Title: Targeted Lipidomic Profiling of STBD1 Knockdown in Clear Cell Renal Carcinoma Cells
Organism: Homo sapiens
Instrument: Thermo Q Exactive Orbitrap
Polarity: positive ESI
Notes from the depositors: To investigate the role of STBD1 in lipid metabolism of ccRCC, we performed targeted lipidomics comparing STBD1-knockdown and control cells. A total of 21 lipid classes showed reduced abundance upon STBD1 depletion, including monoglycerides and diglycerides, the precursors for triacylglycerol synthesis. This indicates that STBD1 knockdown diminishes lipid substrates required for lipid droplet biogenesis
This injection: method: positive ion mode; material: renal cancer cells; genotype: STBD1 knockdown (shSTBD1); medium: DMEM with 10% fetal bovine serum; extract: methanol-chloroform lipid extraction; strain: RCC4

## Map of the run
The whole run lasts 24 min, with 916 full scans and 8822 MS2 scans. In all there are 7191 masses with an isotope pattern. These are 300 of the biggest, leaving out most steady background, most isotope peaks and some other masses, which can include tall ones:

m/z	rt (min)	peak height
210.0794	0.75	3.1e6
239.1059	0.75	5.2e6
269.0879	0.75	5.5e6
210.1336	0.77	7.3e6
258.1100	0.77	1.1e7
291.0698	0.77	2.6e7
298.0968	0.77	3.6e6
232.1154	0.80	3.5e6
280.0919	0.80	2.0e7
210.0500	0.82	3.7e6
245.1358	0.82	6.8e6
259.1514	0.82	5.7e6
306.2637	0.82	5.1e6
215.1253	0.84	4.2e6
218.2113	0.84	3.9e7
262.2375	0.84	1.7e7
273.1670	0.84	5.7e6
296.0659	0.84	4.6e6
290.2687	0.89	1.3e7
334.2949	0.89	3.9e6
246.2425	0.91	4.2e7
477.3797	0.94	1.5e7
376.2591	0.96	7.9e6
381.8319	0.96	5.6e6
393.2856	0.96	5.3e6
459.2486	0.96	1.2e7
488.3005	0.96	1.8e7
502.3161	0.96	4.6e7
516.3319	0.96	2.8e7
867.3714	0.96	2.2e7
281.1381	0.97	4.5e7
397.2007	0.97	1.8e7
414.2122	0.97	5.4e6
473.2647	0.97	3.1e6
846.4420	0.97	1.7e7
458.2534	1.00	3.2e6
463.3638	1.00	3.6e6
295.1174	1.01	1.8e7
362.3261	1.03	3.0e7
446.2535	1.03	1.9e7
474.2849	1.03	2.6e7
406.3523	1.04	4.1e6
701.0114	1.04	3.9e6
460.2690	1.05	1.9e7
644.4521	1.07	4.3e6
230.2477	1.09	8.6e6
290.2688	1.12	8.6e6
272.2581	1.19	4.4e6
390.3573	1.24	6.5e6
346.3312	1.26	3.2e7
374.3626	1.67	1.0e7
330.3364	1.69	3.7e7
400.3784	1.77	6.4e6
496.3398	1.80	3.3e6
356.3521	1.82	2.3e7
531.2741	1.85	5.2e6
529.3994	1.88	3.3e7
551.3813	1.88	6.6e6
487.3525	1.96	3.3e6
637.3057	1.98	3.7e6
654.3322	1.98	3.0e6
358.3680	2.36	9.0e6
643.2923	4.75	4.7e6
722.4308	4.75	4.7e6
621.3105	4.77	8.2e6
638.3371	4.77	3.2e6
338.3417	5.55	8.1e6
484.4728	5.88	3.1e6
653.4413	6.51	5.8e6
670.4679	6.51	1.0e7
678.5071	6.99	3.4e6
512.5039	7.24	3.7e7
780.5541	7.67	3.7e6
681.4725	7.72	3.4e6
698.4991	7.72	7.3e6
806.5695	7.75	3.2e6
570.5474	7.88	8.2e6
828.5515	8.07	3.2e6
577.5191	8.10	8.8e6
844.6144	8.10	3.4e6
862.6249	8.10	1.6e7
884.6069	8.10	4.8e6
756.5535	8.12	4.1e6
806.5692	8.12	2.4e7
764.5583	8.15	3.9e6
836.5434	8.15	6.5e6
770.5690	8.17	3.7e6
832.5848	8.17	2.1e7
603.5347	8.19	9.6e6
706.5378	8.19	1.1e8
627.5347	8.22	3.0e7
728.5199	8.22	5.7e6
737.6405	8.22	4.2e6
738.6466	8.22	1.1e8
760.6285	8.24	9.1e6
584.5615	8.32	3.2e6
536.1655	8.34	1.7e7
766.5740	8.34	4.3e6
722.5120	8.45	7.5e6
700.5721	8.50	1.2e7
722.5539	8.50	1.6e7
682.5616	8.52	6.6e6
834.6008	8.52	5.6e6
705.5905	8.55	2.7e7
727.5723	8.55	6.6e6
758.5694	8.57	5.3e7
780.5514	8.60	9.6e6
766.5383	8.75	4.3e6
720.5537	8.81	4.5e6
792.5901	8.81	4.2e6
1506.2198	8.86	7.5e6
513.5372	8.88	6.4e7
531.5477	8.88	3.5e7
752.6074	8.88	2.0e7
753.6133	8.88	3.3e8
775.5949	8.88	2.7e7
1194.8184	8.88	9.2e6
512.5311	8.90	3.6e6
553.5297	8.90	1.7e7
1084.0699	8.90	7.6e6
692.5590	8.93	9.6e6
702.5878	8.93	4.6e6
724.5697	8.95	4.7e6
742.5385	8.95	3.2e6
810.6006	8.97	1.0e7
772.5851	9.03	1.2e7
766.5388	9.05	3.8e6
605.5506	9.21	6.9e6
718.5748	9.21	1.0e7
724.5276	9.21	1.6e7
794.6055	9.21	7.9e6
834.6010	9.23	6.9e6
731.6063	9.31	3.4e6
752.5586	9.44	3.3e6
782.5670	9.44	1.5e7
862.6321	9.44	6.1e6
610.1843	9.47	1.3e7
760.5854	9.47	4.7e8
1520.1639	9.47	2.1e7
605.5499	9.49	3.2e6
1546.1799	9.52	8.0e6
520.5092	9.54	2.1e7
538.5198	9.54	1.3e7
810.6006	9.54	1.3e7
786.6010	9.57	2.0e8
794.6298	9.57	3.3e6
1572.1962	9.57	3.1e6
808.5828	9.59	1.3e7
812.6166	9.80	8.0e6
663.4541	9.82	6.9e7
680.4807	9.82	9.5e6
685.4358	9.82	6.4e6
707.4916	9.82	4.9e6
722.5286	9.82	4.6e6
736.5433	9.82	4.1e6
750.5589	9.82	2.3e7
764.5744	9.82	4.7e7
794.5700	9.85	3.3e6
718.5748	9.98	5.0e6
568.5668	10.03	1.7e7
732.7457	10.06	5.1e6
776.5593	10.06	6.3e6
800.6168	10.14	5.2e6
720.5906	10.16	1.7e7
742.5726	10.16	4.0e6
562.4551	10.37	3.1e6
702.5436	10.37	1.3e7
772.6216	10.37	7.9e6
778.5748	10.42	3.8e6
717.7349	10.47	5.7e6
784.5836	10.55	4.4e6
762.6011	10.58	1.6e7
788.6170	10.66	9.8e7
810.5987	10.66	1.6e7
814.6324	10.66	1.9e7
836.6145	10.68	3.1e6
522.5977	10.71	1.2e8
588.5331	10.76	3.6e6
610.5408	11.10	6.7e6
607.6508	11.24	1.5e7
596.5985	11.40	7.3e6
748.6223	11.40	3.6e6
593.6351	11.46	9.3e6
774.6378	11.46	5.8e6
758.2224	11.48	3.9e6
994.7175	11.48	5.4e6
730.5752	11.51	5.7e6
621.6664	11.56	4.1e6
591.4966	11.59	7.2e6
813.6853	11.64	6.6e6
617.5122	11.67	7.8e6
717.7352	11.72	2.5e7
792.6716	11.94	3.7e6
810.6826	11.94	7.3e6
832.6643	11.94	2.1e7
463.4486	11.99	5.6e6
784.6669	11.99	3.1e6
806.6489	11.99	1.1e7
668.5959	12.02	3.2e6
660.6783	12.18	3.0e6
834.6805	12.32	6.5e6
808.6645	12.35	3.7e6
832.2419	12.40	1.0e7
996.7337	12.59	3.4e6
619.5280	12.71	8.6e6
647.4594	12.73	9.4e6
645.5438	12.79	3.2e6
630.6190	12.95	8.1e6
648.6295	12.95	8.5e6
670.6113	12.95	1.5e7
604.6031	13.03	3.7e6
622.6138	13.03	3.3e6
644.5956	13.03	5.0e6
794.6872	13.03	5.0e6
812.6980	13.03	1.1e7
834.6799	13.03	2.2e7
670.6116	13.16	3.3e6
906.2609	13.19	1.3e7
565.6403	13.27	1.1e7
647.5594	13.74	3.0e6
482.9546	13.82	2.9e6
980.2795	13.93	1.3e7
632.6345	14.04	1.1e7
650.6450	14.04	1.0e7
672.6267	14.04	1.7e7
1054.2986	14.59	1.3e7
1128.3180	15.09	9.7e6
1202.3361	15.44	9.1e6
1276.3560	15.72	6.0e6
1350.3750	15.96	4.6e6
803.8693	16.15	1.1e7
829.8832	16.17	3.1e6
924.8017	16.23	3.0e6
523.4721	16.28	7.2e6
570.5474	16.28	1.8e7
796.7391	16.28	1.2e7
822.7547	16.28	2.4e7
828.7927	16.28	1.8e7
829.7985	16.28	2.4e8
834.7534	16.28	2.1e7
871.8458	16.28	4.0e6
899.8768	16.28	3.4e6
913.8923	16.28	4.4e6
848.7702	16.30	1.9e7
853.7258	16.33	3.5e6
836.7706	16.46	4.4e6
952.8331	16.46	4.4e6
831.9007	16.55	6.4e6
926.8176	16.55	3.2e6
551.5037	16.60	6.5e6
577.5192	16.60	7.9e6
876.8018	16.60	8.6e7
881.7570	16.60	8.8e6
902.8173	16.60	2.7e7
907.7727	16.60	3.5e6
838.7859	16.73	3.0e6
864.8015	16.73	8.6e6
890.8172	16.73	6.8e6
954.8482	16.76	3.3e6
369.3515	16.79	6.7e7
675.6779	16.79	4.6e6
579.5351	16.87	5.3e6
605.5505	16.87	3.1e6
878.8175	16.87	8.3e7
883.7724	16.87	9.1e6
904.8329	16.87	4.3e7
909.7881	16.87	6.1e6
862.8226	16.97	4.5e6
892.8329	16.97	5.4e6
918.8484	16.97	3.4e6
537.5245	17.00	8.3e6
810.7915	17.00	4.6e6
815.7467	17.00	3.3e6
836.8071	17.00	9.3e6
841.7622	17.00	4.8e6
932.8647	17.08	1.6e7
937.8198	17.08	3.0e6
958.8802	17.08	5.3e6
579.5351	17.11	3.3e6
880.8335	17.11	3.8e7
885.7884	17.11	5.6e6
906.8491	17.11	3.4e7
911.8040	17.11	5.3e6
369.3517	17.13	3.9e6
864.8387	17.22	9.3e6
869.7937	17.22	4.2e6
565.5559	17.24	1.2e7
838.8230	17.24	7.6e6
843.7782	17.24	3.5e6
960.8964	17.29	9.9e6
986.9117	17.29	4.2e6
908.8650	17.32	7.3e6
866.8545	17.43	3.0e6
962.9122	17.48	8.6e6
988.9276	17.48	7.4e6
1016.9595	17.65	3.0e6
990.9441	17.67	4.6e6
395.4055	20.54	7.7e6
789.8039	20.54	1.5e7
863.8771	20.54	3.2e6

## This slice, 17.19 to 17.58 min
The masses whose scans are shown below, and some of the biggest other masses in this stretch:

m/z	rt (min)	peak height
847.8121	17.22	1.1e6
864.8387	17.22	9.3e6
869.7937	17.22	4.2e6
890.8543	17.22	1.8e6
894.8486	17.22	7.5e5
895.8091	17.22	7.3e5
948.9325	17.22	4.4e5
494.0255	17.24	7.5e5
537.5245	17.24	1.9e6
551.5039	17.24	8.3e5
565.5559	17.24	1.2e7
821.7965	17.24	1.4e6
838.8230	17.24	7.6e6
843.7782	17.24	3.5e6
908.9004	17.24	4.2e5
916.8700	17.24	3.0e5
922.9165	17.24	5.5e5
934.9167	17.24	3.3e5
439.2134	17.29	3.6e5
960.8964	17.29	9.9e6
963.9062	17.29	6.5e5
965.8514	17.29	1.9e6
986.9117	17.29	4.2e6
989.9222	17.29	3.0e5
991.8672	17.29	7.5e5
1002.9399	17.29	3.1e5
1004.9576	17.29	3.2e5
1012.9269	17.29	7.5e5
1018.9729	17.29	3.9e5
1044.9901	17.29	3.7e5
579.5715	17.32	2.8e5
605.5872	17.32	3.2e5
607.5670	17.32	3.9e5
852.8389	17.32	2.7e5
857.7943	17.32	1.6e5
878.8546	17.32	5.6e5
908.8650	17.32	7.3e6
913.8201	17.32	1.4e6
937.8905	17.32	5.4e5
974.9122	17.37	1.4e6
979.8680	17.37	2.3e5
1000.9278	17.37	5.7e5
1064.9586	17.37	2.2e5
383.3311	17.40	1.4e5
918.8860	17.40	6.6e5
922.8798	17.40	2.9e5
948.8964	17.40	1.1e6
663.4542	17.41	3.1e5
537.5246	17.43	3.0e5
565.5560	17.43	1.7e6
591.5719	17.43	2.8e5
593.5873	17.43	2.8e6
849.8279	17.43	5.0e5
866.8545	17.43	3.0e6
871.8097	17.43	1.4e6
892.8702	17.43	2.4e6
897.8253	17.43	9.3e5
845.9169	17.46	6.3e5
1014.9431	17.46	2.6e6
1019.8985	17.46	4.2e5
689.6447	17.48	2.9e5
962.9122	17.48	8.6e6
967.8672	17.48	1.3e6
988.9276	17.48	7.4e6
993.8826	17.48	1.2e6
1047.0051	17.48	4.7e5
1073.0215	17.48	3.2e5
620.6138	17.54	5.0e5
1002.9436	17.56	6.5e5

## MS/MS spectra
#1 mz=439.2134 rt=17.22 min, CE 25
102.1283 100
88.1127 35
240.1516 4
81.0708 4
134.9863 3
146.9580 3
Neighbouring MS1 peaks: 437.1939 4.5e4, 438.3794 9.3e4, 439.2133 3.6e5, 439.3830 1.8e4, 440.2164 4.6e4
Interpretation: Formula candidates: C27H27N4O2+ 0.51. If right, neutral C27H26N4O2, [M+H]+. Under C27H27N4O2+: fragment formulas: 102.1283 C6H16N+, 88.1127 C5H14N+.

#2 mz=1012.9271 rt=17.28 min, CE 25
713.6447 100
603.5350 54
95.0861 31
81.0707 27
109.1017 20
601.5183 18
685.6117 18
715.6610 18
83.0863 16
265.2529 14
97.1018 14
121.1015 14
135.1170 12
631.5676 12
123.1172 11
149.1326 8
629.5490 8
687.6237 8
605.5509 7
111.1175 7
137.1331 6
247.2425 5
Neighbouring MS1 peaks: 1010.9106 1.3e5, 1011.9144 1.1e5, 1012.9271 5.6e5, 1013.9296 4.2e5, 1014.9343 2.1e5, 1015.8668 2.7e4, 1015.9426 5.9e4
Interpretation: Lipid: TG 62:4 (C65H118O6, [M+NH4]+).
Annotated peaks: m/z 81.0707 C6H9+; m/z 83.0863 C6H11+; m/z 95.0861 C7H11+; m/z 97.1018 C7H13+; m/z 109.1017 C8H13+; m/z 111.1175 C8H15+; m/z 121.1015 C9H13+; m/z 123.1172 C9H15+; m/z 135.1170 C10H15+; m/z 137.1331 C10H17+; m/z 149.1326 C11H17+; m/z 247.2425 C18H31+; m/z 631.5676 C41H75O4+; m/z 715.6610 C47H87O4+

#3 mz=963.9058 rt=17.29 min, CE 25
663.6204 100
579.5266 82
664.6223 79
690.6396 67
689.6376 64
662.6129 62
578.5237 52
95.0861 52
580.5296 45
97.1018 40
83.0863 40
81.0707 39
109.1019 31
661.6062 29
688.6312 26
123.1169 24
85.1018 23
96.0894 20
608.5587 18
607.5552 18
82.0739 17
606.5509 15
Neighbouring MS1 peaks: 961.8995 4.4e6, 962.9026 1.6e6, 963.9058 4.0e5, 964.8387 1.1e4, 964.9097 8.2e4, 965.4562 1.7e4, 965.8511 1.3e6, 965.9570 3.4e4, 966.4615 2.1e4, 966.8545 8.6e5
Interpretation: Ion formula C60H119N2O6+; adduct and structure open. Another ion of the same compound would help confirm this.
Annotated peaks: m/z 81.0707 C6H9+; m/z 83.0863 C6H11+; m/z 85.1018 C6H13+; m/z 95.0861 C7H11+; m/z 97.1018 C7H13+; m/z 109.1019 C8H13+; m/z 123.1169 C9H15+; m/z 606.5509 C38H72NO4+; m/z 661.6062 C42H79NO4+•; m/z 662.6129 C42H80NO4+; m/z 689.6376 C44H83NO4+•

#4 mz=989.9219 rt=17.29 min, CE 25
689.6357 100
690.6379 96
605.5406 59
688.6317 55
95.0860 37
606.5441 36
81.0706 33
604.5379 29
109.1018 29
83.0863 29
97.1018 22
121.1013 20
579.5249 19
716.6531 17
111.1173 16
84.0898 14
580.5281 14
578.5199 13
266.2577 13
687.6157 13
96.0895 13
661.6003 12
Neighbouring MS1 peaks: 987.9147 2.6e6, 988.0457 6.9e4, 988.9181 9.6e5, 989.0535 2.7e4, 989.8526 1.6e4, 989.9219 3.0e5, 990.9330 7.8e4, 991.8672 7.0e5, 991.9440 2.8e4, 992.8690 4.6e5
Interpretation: Ion formula C62H121N2O6+; adduct and structure open. Another ion of the same compound would help confirm this.
Annotated peaks: m/z 81.0706 C6H9+; m/z 83.0863 C6H11+; m/z 95.0860 C7H11+; m/z 97.1018 C7H13+; m/z 109.1018 C8H13+; m/z 111.1173 C8H15+; m/z 121.1013 C9H13+; m/z 605.5406 C38H71NO4+•; m/z 689.6357 C44H83NO4+•

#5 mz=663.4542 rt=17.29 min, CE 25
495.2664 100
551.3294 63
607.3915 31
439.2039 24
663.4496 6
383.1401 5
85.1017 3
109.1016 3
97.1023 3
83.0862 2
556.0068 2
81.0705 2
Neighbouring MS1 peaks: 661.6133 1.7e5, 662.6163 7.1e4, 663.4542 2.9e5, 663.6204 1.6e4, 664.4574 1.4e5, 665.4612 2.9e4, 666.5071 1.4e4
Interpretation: Level 2: Tris(2,4-di-tert-butylphenyl)phosphate | C42H63O4P | [M+H]+ | CC(C)(C)c1ccc(OP(=O)(Oc2ccc(C(C)(C)C)cc2C(C)(C)C)Oc2ccc(C(C)(C)C)cc2C(C)(C)C)c(C(C)(C)C)c1. Compound class: Organic phosphoric acids and derivatives.
Annotated peaks: m/z 439.2039 C26H32O4P+; m/z 551.3294 C34H48O4P+; m/z 663.4496 precursor

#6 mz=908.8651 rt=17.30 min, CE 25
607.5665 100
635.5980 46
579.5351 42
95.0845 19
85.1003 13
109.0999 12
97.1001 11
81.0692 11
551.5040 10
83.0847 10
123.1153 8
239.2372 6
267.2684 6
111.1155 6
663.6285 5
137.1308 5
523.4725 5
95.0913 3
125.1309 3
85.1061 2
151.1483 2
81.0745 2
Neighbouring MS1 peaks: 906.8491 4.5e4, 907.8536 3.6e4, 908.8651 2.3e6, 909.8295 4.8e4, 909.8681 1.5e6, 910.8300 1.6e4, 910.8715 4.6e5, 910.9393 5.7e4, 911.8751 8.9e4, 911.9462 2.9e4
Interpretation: Lipid: TG 54:0 (C57H110O6, [M+NH4]+).
Annotated peaks: m/z 239.2372 C16H31O+

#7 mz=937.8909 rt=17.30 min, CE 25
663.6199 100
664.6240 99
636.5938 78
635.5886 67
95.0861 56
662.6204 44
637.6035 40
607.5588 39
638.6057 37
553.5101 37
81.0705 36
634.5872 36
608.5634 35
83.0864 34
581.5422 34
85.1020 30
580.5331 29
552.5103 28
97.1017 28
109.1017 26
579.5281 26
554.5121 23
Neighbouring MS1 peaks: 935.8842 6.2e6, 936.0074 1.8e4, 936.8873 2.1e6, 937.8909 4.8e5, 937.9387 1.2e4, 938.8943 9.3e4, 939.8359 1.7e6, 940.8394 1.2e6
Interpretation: Ion formula C58H117N2O6+; adduct and structure open. Another ion of the same compound would help confirm this.
Annotated peaks: m/z 81.0705 C6H9+; m/z 83.0864 C6H11+; m/z 85.1020 C6H13+; m/z 95.0861 C7H11+; m/z 97.1017 C7H13+; m/z 109.1017 C8H13+; m/z 580.5331 C36H70NO4+; m/z 608.5634 C38H74NO4+; m/z 636.5938 C40H78NO4+

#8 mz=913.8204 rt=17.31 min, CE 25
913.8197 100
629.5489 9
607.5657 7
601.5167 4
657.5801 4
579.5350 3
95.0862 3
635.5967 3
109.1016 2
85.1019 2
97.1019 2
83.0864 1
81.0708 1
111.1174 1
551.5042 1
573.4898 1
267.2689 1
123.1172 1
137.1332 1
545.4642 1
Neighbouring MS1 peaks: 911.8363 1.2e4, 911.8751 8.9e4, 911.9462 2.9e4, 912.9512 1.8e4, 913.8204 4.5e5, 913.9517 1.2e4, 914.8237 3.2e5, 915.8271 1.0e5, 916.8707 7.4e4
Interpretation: Elutes with scan 6, and together they fit one molecule, C57H110O6, as [M+NH4]+ there and [M+Na]+ here. So this ion is probably C57H110NaO6+.
Annotated peaks: m/z 81.0708 C6H9+; m/z 83.0864 C6H11+; m/z 85.1019 C6H13+; m/z 95.0862 C7H11+; m/z 97.1019 C7H13+; m/z 109.1016 C8H13+; m/z 111.1174 C8H15+; m/z 123.1172 C9H15+; m/z 137.1332 C10H17+; m/z 267.2689 C18H35O+; m/z 573.4898 C35H66NaO4+; m/z 579.5350 C35H72NaO4+; m/z 607.5657 C37H76NaO4+; m/z 629.5489 C39H74NaO4+; m/z 635.5967 C39H80NaO4+; m/z 657.5801 C41H78NaO4+; m/z 913.8197 precursor

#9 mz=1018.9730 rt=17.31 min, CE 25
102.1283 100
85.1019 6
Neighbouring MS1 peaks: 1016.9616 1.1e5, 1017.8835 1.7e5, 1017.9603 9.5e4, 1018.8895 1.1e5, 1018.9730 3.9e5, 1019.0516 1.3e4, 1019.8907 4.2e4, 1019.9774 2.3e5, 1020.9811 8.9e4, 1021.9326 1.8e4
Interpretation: Ion formula probably C65H128NO6+.
Annotated peaks: m/z 85.1019 C6H13+

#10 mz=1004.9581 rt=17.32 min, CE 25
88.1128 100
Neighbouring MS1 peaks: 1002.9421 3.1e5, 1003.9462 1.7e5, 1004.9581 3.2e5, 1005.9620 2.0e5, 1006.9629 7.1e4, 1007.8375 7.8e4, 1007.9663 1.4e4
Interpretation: Ion formula probably C64H126NO6+. Class: Glycerolipids.

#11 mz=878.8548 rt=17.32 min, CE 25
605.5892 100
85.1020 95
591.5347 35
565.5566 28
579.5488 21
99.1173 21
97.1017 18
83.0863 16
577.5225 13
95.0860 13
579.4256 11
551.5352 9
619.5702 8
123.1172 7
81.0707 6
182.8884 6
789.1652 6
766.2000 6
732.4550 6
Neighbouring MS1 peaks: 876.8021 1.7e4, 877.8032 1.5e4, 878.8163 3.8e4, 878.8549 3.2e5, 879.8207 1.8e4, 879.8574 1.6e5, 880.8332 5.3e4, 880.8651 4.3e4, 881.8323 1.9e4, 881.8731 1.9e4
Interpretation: Ion formula probably C56H112NO5+.
Annotated peaks: m/z 81.0707 C6H9+; m/z 83.0863 C6H11+; m/z 85.1020 C6H13+; m/z 95.0860 C7H11+; m/z 97.1017 C7H13+; m/z 99.1173 C7H15+; m/z 123.1172 C9H15+; m/z 565.5566 C37H73O3+; m/z 605.5892 C40H77O3+

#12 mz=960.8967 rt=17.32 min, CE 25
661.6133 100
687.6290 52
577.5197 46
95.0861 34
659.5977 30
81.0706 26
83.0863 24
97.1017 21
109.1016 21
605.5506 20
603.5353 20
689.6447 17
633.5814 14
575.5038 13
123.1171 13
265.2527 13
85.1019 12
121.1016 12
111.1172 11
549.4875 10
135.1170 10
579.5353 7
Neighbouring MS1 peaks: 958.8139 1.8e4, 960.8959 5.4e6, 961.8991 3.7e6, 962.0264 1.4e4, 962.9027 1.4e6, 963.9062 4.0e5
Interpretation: [M+NH4]+ of TG 58:2, C61H114O6 (rule-based lipid annotation).
Annotated peaks: m/z 81.0706 C6H9+; m/z 83.0863 C6H11+; m/z 85.1019 C6H13+; m/z 95.0861 C7H11+; m/z 97.1017 C7H13+; m/z 109.1016 C8H13+; m/z 111.1172 C8H15+; m/z 121.1016 C9H13+; m/z 123.1171 C9H15+; m/z 135.1170 C10H15+

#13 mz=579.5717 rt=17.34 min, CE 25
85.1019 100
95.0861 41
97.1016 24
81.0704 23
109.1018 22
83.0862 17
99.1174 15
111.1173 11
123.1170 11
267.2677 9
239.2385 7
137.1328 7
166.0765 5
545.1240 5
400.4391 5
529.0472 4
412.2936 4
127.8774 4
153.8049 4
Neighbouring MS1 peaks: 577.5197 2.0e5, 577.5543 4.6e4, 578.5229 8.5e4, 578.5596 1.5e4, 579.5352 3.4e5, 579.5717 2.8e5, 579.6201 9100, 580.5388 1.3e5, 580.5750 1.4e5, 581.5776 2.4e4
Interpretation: Formula candidates: C38H75O3+ 0.93. If right, neutral C38H74O3, [M+H]+. Under C38H75O3+: fragment formulas: 239.2385 C16H31O+, 137.1328 C10H17+, 123.1170 C9H15+, 111.1173 C8H15+, 109.1018 C8H13+, 99.1174 C7H15+, 97.1016 C7H13+, 95.0861 C7H11+, 85.1019 C6H13+, 83.0862 C6H11+, 81.0704 C6H9+. The spectrum may be mixed.

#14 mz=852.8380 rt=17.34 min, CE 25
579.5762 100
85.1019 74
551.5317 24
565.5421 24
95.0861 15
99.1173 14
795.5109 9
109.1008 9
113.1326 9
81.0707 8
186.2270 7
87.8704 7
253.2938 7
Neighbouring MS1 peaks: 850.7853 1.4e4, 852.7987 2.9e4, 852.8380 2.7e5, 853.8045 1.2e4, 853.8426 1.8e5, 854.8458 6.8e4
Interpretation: Ion formula probably C54H110NO5+.
Annotated peaks: m/z 81.0707 C6H9+; m/z 85.1019 C6H13+; m/z 95.0861 C7H11+; m/z 99.1173 C7H15+; m/z 109.1008 C8H13+; m/z 113.1326 C8H17+; m/z 579.5762 C38H75O3+

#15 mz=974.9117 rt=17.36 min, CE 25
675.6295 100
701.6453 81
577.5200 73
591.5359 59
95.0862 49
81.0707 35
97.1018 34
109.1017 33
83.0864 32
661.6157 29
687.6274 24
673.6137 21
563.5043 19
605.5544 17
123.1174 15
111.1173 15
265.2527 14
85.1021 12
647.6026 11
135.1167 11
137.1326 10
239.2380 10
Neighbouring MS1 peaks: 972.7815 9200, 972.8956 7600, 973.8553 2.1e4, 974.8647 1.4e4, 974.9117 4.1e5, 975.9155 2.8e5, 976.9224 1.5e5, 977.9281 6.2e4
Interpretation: triacylglycerol; TG 59:2; C62H116O6; [M+NH4]+.
Annotated peaks: m/z 81.0707 C6H9+; m/z 83.0864 C6H11+; m/z 85.1021 C6H13+; m/z 95.0862 C7H11+; m/z 97.1018 C7H13+; m/z 109.1017 C8H13+; m/z 111.1173 C8H15+; m/z 123.1174 C9H15+; m/z 135.1167 C10H15+; m/z 137.1326 C10H17+; m/z 239.2380 C16H31O+; m/z 563.5043 C36H67O4+; m/z 577.5200 C37H69O4+; m/z 591.5359 C38H71O4+; m/z 605.5544 C39H73O4+; m/z 647.6026 C42H79O4+; m/z 661.6157 C43H81O4+; m/z 701.6453 C46H85O4+

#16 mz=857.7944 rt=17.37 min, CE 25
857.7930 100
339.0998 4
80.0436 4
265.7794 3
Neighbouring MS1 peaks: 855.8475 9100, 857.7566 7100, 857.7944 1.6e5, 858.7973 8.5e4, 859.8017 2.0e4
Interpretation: Ion formula probably C54H106NaO5+. Another ion of the same compound would help confirm this.

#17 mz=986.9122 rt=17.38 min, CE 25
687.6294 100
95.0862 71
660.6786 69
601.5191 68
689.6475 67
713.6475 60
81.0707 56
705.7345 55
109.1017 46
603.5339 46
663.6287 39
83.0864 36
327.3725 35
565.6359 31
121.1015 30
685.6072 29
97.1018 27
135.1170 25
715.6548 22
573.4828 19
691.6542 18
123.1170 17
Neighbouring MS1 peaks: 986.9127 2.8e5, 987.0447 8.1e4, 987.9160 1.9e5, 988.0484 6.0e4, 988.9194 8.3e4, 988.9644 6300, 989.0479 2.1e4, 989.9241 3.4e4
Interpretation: Level 3: TG 60:3 | C63H116O6 | [M+NH4]+. Only the total of carbons and double bonds is known.
Annotated peaks: m/z 81.0707 C6H9+; m/z 83.0864 C6H11+; m/z 95.0862 C7H11+; m/z 97.1018 C7H13+; m/z 109.1017 C8H13+; m/z 121.1015 C9H13+; m/z 123.1170 C9H15+; m/z 135.1170 C10H15+; m/z 689.6475 C45H85O4+; m/z 713.6475 C47H85O4+

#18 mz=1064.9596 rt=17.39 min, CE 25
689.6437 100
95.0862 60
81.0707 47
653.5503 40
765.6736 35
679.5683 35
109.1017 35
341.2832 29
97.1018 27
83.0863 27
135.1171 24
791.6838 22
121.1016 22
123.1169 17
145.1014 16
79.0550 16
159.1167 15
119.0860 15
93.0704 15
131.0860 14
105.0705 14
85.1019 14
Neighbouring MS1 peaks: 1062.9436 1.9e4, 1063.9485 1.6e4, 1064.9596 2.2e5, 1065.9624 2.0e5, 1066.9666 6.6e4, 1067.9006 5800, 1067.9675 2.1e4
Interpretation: Ion formula C69H126NO6+; adduct and structure open. Class: Glycerolipids.
Annotated peaks: m/z 79.0550 C6H7+; m/z 81.0707 C6H9+; m/z 83.0863 C6H11+; m/z 85.1019 C6H13+; m/z 93.0704 C7H9+; m/z 95.0862 C7H11+; m/z 97.1018 C7H13+; m/z 105.0705 C8H9+; m/z 109.1017 C8H13+; m/z 119.0860 C9H11+; m/z 121.1016 C9H13+; m/z 123.1169 C9H15+; m/z 131.0860 C10H11+; m/z 135.1171 C10H15+; m/z 145.1014 C11H13+; m/z 159.1167 C12H15+; m/z 679.5683 C45H75O4+; m/z 791.6838 C52H89NO4+•

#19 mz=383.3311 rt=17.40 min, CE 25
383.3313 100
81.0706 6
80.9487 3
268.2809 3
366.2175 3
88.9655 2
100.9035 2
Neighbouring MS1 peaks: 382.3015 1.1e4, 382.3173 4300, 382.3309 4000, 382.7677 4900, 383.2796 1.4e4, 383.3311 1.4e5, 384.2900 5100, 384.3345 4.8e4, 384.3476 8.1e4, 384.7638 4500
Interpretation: Ion formula probably C27H43O+. A better scan would help confirm this.

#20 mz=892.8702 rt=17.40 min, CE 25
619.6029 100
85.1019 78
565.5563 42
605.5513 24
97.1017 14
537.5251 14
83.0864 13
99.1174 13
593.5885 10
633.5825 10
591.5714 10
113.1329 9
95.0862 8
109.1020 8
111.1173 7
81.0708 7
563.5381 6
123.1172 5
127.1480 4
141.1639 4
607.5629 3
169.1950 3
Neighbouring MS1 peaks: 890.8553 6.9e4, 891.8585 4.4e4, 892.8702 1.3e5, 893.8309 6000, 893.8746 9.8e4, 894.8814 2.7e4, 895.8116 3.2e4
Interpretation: Ion formula C57H114NO5+; adduct and structure open. Class: Glycerolipids.
Annotated peaks: m/z 81.0708 C6H9+; m/z 83.0864 C6H11+; m/z 85.1019 C6H13+; m/z 95.0862 C7H11+; m/z 97.1017 C7H13+; m/z 99.1174 C7H15+; m/z 109.1020 C8H13+; m/z 111.1173 C8H15+; m/z 113.1329 C8H17+; m/z 123.1172 C9H15+; m/z 127.1480 C9H19+; m/z 141.1639 C10H21+; m/z 537.5251 C35H69O3+; m/z 565.5563 C37H73O3+; m/z 593.5885 C39H77O3+

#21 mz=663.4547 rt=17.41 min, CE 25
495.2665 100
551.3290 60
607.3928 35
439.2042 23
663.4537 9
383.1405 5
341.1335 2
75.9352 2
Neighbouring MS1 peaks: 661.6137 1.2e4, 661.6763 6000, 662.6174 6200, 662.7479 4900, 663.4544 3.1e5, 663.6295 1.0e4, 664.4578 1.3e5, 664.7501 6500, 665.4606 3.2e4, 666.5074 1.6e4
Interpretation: [M+H]+ of C42H63O4P, probably Tris(2,4-di-tert-butylphenyl)phosphate, CC(C)(C)c1ccc(OP(=O)(Oc2ccc(C(C)(C)C)cc2C(C)(C)C)Oc2ccc(C(C)(C)C)cc2C(C)(C)C)c(C(C)(C)C)c1.

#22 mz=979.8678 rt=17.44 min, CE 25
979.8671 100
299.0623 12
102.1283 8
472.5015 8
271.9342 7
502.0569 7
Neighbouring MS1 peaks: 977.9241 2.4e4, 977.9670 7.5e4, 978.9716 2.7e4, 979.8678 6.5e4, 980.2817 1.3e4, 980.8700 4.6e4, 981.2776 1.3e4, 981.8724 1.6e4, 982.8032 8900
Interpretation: Elutes with scan 15, and together they fit one molecule, C62H116O6, as [M+NH4]+ there and [M+Na]+ here. That would make the ion C62H116NaO6+.

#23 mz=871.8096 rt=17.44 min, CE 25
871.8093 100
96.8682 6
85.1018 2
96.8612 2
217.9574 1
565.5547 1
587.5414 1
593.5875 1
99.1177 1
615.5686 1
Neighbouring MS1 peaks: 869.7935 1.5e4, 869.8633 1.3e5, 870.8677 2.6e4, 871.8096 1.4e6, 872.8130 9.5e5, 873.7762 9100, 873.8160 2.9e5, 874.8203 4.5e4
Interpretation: Ion formula probably C55H108NaO5+.

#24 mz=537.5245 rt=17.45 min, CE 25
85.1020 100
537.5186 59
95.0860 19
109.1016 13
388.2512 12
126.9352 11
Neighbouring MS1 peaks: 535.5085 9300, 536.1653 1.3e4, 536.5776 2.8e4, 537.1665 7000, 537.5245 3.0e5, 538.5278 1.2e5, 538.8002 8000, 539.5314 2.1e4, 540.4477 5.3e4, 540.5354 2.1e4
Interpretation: Comes out with scan 20, which has this ion among its fragments, so it may be a piece formed before the scan. Going by this scan only: Formula candidates: C35H69O3+ 0.87. If right, neutral C35H68O3, [M+H]+. Under C35H69O3+: peaks explained: 109.1016 C8H13+, 95.0860 C7H11+, 85.1020 C6H13+.

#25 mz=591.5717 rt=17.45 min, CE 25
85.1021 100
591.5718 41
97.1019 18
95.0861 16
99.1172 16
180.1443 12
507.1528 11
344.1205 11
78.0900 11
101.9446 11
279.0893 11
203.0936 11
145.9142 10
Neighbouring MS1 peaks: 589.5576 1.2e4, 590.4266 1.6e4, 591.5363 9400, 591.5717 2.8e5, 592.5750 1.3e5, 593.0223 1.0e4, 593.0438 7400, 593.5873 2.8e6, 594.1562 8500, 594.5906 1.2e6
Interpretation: Formula candidates: C39H75O3+ 0.83. Under C39H75O3+: assigned product ions: 99.1172 C7H15+, 97.1019 C7H13+, 95.0861 C7H11+, 85.1021 C6H13+.

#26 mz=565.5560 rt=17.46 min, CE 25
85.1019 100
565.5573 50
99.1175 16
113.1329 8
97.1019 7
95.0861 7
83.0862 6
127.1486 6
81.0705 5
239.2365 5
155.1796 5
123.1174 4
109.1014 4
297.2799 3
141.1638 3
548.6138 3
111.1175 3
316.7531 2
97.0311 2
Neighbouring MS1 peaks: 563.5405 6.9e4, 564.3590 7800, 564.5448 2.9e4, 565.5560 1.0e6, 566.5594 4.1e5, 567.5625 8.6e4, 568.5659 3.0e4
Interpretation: Comes out with scan 20, whose fragments include this mass, so it may be a piece broken off in the ion source. Without that clue: Ion formula probably C37H73O3+. A better scan would help confirm this.
Annotated peaks: m/z 81.0705 C6H9+; m/z 83.0862 C6H11+; m/z 85.1019 C6H13+; m/z 95.0861 C7H11+; m/z 97.1019 C7H13+; m/z 99.1175 C7H15+; m/z 113.1329 C8H17+; m/z 123.1174 C9H15+; m/z 127.1486 C9H19+; m/z 155.1796 C11H23+; m/z 565.5573 precursor

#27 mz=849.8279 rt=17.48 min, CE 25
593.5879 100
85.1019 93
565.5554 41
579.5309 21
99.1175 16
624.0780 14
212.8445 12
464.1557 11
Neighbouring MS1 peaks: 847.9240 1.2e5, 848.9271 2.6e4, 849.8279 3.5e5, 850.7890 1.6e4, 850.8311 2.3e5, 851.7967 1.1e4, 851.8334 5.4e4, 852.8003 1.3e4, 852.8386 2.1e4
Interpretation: Comes out with scan 23, and the two masses fit one molecule, C55H108O5, as [M+Na]+ there and [M+H]+ here. The ion is then C55H109O5+.
Annotated peaks: m/z 85.1019 C6H13+; m/z 99.1175 C7H15+; m/z 593.5879 C39H77O3+

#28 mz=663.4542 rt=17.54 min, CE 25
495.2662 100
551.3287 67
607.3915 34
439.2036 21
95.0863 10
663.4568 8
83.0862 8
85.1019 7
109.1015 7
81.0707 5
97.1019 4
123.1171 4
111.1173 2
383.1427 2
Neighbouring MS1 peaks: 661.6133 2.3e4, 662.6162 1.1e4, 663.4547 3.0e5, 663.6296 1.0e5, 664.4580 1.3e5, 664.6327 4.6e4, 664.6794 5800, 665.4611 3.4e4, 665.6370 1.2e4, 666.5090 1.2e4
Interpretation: [M+H]+ of C42H63O4P, probably Tris(2,4-di-tert-butylphenyl)phosphate, CC(C)(C)c1ccc(OP(=O)(Oc2ccc(C(C)(C)C)cc2C(C)(C)C)Oc2ccc(C(C)(C)C)cc2C(C)(C)C)c(C(C)(C)C)c1.

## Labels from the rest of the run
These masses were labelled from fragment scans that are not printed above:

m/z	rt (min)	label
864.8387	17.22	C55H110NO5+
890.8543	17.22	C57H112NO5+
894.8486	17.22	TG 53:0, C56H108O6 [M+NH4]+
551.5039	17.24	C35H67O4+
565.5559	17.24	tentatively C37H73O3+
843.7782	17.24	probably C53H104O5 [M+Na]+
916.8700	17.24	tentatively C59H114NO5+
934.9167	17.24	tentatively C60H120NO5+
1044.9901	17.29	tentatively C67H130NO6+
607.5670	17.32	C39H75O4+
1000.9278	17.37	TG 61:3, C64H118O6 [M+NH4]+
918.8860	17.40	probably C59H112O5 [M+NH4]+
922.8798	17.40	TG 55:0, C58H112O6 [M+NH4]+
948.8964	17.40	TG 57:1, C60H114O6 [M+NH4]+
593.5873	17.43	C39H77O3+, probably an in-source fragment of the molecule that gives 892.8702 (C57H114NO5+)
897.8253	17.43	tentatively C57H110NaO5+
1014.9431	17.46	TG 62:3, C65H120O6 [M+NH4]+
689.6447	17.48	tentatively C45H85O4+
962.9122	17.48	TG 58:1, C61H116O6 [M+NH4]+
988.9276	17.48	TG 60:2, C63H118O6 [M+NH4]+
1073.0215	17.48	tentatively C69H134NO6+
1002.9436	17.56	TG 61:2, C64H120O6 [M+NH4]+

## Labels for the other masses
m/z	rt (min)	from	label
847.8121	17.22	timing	probably [M+H]+ of the molecule that gives 864.8387 (C55H106O5)
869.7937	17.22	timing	probably [M+Na]+ of the molecule that gives 864.8387 (C55H106O5)
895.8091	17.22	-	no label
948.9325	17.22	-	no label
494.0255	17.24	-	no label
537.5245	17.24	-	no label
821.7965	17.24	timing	probably [M+H]+ of the molecule that gives 843.7782 (C53H104O5)
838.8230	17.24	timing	probably [M+NH4]+ of the molecule that gives 843.7782 (C53H104O5)
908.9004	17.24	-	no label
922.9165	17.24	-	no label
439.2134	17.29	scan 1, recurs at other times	no label (perhaps background, or a peak's tail)
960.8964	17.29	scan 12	TG 58:2, C61H114O6 [M+NH4]+
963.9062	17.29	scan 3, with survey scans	probably an isotope peak of 960.8964, and not the ion that its scan alone suggests
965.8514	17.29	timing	probably [M+Na]+ of the molecule that gives 960.8964 (TG 58:2)
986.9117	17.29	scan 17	TG 60:3, C63H116O6 [M+NH4]+
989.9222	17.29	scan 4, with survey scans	probably an isotope peak of 986.9117, and not the ion that its scan alone suggests
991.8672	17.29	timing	probably [M+Na]+ of the molecule that gives 986.9117 (TG 60:3)
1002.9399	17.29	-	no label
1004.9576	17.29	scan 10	tentatively C64H126NO6+
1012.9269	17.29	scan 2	TG 62:4, C65H118O6 [M+NH4]+
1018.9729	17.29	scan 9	tentatively C65H128NO6+
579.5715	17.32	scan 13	no label
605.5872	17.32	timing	probably an in-source fragment of the molecule that gives 878.8546 (tentatively C56H112NO5+)
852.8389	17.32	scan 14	tentatively C54H110NO5+
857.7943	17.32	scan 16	tentatively C54H106NaO5+
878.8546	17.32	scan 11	tentatively C56H112NO5+
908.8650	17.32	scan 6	TG 54:0, C57H110O6 [M+NH4]+
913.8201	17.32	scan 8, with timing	probably [M+Na]+ of the molecule that gives 908.8650 (TG 54:0)
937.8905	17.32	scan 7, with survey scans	probably an isotope peak of 934.8807, and not the ion that its scan alone suggests
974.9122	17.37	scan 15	TG 59:2, C62H116O6 [M+NH4]+
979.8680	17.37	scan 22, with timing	probably [M+Na]+ of the molecule that gives 974.9122 (TG 59:2)
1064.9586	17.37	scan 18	C69H126NO6+
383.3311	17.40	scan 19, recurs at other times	tentatively C27H43O+ (perhaps background, or a peak's tail)
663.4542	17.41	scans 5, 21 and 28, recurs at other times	putatively Tris(2,4-di-tert-butylphenyl)phosphate, C42H63O4P [M+H]+, usually a lab contaminant (perhaps background, or a peak's tail)
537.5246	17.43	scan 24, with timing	probably an in-source fragment of the molecule that gives 892.8702 (C57H114NO5+)
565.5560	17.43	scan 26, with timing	C37H73O3+, probably an in-source fragment of the molecule that gives 892.8702 (C57H114NO5+)
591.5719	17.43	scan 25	no label
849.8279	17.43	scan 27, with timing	probably [M+H]+ of the molecule that gives 871.8097 (tentatively C55H108O5)
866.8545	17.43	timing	probably [M+NH4]+ of the molecule that gives 871.8097 (tentatively C55H108O5)
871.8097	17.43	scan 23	tentatively C55H108NaO5+, which with 849.8279 and 866.8545 fits [M+Na]+ of C55H108O5
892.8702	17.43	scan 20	C57H114NO5+
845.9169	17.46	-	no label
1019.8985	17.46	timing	probably [M+Na]+ of the molecule that gives 1014.9431 (TG 62:3)
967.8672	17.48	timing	probably [M+Na]+ of the molecule that gives 962.9122 (TG 58:1)
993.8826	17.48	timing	probably [M+Na]+ of the molecule that gives 988.9276 (TG 60:2)
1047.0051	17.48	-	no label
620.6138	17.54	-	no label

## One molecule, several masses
- At 17.22 min, 3 masses probably come from one molecule, C55H106O5: 864.8387 [M+NH4]+, 847.8121 [M+H]+ and 869.7937 [M+Na]+.
- At 17.24 min, 3 masses probably come from one molecule, C53H104O5: 843.7782 [M+Na]+, 821.7965 [M+H]+ and 838.8230 [M+NH4]+.
- At 17.29 min, 2 masses probably come from one molecule, TG 58:2 (C61H114O6): 960.8964 [M+NH4]+ and 965.8514 [M+Na]+.
- At 17.29 min, 2 masses probably come from one molecule, TG 60:3 (C63H116O6): 986.9117 [M+NH4]+ and 991.8672 [M+Na]+.
- At 17.32 min, 2 masses probably come from one molecule, TG 54:0 (C57H110O6): 908.8650 [M+NH4]+ and 913.8201 [M+Na]+.
- At 17.37 min, 2 masses probably come from one molecule, TG 59:2 (C62H116O6): 974.9122 [M+NH4]+ and 979.8680 [M+Na]+.
- At 17.43 min, 3 masses probably come from one molecule, C55H108O5: 871.8097 [M+Na]+, 849.8279 [M+H]+ and 866.8545 [M+NH4]+.
- At 17.46 min, 2 masses probably come from one molecule, TG 62:3 (C65H120O6): 1014.9431 [M+NH4]+ and 1019.8985 [M+Na]+.
- At 17.48 min, 2 masses probably come from one molecule, TG 58:1 (C61H116O6): 962.9122 [M+NH4]+ and 967.8672 [M+Na]+.
- At 17.48 min, 2 masses probably come from one molecule, TG 60:2 (C63H118O6): 988.9276 [M+NH4]+ and 993.8826 [M+Na]+.